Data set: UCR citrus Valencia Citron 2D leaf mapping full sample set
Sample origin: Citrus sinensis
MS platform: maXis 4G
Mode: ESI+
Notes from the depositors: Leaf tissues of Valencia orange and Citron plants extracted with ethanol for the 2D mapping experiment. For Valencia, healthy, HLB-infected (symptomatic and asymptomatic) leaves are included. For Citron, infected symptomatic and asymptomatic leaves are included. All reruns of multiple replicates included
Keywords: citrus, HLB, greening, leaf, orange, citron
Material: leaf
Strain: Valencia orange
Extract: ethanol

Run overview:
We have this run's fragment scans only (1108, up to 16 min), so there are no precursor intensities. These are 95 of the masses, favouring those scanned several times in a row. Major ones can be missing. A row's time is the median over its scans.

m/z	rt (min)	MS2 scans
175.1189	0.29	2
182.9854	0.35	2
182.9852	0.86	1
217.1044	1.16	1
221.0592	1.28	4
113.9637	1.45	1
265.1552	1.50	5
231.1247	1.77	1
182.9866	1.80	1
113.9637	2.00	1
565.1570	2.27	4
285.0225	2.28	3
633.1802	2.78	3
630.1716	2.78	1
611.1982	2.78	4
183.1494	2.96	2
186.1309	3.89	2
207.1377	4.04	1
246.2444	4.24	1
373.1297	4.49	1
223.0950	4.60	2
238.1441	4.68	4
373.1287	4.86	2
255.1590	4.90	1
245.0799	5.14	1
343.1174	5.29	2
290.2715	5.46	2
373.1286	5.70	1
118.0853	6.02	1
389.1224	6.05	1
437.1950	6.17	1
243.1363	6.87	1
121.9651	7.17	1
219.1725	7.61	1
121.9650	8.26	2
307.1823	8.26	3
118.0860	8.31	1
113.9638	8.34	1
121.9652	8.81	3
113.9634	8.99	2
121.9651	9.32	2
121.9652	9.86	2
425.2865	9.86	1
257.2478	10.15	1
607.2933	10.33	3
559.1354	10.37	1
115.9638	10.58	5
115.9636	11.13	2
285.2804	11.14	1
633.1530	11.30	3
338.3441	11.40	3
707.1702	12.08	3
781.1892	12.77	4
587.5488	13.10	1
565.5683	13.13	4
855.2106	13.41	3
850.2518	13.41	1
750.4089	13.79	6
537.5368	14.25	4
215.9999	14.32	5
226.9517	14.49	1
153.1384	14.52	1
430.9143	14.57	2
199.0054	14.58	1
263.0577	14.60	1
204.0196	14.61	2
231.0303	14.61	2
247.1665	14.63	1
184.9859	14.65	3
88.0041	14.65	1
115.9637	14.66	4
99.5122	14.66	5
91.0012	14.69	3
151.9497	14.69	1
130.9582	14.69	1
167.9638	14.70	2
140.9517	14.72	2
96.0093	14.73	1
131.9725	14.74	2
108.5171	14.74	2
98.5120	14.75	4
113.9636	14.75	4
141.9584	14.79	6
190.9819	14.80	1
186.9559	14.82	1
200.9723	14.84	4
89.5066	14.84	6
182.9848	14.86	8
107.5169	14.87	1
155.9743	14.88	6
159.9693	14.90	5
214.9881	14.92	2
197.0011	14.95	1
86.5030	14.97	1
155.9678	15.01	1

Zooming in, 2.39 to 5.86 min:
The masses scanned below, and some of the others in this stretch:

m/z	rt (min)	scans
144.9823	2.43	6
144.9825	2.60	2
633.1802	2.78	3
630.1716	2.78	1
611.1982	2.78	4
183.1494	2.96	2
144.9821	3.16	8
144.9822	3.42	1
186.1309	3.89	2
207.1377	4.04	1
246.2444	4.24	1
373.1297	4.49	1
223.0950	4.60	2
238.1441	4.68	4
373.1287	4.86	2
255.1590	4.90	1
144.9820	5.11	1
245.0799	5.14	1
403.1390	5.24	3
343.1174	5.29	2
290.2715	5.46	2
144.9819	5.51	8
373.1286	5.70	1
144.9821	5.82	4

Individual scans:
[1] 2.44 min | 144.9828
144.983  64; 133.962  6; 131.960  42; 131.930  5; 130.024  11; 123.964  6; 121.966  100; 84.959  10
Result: Tentative composition C5H2N2NaS+. This scan alone may not settle the call. Much of the strong signal is not assigned to this ion.

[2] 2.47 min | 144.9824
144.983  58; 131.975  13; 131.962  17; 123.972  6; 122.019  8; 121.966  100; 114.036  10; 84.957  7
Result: Reads as inorganic or metal-containing ion.

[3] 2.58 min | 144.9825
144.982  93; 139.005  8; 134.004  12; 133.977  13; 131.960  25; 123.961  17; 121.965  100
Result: Reads as inorganic or metal-containing ion.

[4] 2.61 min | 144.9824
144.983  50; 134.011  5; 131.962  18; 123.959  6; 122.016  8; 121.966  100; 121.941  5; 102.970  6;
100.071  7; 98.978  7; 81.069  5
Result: Tentative composition C5H2N2NaS+. This scan alone may not settle the call. Much of the strong signal is not assigned to this ion.

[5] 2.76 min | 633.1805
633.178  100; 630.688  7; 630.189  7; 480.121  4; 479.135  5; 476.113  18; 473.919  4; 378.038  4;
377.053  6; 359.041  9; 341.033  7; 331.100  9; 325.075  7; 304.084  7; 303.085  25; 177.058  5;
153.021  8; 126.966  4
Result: Tentative composition C28H34NaO15+. This scan alone may not settle the call.
Ranked candidates for C28H34O15 [M+Na]+:
- Hesperidin, COc1ccc(C2CC(=O)c3c(O)cc(OC4OC(COC5OC(C)C(O)C(O)C5O)C(O)C(O)C4O)cc3O2)cc1O 0.09
- COc1ccc(C2CC(=O)c3c(O)cc(OC4OCC(O)(COC5OC(C)C(O)C(O)C5O)C(O)C4O)cc3O2)cc1O 0.05
- Clematin, COc1cc(C2CC(=O)c3c(O)cc(OC4OC(COC5OC(C)C(O)C(O)C5O)C(O)C(O)C4O)cc3O2)ccc1O 0.04
- Neohesperidin, COc1ccc(C2CC(=O)c3c(O)cc(OC4OC(CO)C(O)C(O)C4OC4OC(C)C(O)C(O)C4O)cc3O2)cc1O 0.04
- COc1c(O)cc(C2CC(=O)c3ccc(OC4OC(COC5OC(C)C(O)C(O)C5O)C(O)C(O)C4O)cc3O2)cc1O 0.04
- not listed 0.74

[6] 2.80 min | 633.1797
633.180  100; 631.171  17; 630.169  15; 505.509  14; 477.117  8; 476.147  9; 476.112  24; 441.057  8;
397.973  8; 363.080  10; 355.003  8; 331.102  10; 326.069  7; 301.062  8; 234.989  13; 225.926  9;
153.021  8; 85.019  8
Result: Composition C28H34NaO15+; not identified further. This scan alone may not settle the call.

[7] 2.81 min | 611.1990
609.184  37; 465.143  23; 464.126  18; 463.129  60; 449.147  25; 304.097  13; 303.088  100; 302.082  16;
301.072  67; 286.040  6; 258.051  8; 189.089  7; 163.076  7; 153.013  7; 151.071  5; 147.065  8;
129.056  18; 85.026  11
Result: Composition C28H35O15+; not identified further. This scan alone may not settle the call.

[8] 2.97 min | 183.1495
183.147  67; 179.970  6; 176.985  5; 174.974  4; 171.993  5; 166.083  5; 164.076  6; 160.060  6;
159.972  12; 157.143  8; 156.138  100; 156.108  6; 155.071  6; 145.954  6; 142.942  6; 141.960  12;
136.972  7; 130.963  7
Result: Likely formula C10H18N2O ([M+H]+, ion C10H19N2O+). This scan alone may not settle the call.
Peaks:
- 183.147 = precursor
- 156.138 = C9H18NO+ (loss of HCN)

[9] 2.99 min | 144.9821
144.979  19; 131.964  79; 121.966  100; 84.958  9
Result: Reads as inorganic or metal-containing ion.

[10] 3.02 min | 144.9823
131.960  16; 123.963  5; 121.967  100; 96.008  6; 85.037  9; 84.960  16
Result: Reads as inorganic or metal-containing ion.

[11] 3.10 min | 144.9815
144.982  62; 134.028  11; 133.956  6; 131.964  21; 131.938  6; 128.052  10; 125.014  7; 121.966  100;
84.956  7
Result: Tentative composition C2H7ClO3P+. This scan alone may not settle the call. Much of the strong signal is not assigned to this ion.

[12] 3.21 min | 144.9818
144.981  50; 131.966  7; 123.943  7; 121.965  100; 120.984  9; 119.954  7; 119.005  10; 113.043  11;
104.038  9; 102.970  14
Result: Tentative composition C5H2N2NaS+. This scan alone may not settle the call. Much of the strong signal is not assigned to this ion.

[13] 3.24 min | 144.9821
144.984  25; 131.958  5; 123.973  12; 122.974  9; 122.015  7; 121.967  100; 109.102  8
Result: Tentative composition C5H2N2NaS+. Much of the strong signal is not assigned to this ion.

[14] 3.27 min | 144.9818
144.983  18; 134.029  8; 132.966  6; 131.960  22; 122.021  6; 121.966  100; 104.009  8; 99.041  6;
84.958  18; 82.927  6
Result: Reads as inorganic or metal-containing ion.

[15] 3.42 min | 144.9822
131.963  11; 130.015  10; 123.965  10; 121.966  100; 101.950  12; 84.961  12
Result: Reads as inorganic or metal-containing ion.

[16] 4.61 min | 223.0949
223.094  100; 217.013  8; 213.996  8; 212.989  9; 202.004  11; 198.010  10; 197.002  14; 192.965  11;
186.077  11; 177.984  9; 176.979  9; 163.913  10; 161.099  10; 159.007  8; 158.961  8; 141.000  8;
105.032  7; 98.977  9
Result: Composition C10H16NaO4+; not identified further. Another ion of the same compound would help confirm this.

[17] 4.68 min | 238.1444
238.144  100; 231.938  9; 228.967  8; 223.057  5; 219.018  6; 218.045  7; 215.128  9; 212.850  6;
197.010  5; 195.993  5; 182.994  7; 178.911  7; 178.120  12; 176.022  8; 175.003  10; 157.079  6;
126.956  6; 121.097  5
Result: Composition C13H20NO3+; not identified further. This scan alone may not settle the call.

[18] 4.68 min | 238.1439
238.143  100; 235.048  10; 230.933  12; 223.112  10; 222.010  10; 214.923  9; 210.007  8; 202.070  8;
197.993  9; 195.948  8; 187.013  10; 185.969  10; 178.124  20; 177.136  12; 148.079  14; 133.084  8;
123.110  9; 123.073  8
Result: Tentative composition C13H20NO3+.

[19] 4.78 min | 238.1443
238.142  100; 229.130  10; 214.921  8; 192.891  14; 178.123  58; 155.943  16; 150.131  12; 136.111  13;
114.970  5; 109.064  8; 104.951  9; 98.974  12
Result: Composition C13H20NO3+; not identified further. This scan alone may not settle the call.

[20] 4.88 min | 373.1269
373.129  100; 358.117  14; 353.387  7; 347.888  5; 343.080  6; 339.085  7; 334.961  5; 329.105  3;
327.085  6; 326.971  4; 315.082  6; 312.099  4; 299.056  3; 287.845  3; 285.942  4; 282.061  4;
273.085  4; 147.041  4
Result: Composition C20H21O7+; not identified further. This scan alone may not settle the call.

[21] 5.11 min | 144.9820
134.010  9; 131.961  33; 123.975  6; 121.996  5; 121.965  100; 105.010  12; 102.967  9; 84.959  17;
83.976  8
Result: Reads as inorganic or metal-containing ion.

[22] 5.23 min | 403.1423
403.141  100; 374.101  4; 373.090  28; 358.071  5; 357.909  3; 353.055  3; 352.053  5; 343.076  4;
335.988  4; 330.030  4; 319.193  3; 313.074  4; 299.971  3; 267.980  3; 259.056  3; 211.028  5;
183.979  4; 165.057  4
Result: Composition C21H23O8+; not identified further. This scan alone may not settle the call.

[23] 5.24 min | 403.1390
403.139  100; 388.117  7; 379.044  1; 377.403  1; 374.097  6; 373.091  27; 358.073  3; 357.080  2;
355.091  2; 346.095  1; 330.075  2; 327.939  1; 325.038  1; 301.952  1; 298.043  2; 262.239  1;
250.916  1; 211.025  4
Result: [M+H]+ of C21H22O8; a weak lead is Nobiletin, COc1ccc(-c2cc(=O)c3c(OC)c(OC)c(OC)c(OC)c3o2)cc1OC or something close to it.
Ranked candidates for C21H22O8 [M+H]+:
- Nobiletin, COc1ccc(-c2cc(=O)c3c(OC)c(OC)c(OC)c(OC)c3o2)cc1OC 0.26
- COc1ccc(OC)c(-c2cc(=O)c3c(OC)c(OC)c(OC)c(OC)c3o2)c1 0.05
- not listed 0.69
Peaks:
- 403.139 = precursor
- 373.091 = C19H17O8+ (loss of C2H6)

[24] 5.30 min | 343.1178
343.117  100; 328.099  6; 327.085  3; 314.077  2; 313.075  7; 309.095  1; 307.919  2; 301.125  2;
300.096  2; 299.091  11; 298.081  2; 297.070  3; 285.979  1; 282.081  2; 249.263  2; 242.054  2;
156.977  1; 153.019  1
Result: Likely formula C19H18O6 ([M+H]+, ion C19H19O6+).

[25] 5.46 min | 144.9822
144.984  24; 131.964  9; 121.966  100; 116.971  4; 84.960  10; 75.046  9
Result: Reads as inorganic or metal-containing ion.

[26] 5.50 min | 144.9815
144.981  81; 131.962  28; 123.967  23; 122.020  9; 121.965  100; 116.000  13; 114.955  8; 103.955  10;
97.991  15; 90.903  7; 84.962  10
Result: Reads as inorganic or metal-containing ion.

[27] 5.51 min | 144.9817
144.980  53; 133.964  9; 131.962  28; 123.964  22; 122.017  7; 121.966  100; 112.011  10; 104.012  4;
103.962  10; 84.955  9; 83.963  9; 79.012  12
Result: Reads as inorganic or metal-containing ion.

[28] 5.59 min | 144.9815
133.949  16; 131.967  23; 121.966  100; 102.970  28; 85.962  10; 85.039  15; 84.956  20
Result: Reads as inorganic or metal-containing ion. This scan alone may not settle the call.

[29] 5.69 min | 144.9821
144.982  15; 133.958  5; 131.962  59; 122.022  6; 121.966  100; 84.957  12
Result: Reads as inorganic or metal-containing ion.

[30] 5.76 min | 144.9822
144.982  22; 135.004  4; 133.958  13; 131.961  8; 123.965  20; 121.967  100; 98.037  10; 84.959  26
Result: Reads as inorganic or metal-containing ion.

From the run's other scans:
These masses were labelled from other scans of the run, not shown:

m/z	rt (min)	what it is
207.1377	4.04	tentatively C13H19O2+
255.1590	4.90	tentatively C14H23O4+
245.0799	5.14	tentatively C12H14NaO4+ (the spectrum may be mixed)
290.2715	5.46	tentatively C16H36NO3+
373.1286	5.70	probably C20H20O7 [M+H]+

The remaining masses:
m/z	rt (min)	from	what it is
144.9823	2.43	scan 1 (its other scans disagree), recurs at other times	tentatively C5H2N2NaS+ (the spectrum may be mixed) (perhaps background, or a peak's tail)
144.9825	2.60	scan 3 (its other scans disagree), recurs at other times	probably an inorganic or metal-containing ion (perhaps background, or a peak's tail)
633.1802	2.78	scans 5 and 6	tentatively C28H34NaO15+
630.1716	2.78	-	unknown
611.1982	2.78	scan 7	probably C28H35O15+
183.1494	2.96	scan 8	probably C10H18N2O [M+H]+
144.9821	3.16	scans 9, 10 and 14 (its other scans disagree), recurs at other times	probably an inorganic or metal-containing ion (perhaps background, or a peak's tail)
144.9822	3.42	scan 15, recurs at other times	probably an inorganic or metal-containing ion (perhaps background, or a peak's tail)
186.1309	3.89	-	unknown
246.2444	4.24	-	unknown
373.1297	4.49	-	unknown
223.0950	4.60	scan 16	probably C10H16NaO4+
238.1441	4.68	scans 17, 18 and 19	probably C13H20NO3+
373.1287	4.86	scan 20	probably C20H21O7+
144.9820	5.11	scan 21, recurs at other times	probably an inorganic or metal-containing ion (perhaps background, or a peak's tail)
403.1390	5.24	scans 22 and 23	tentatively Nobiletin or an isomer, C21H22O8 [M+H]+
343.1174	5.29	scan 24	probably C19H18O6 [M+H]+
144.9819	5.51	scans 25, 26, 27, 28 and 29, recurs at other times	probably an inorganic or metal-containing ion (perhaps background, or a peak's tail)
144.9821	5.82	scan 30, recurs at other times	probably an inorganic or metal-containing ion (perhaps background, or a peak's tail)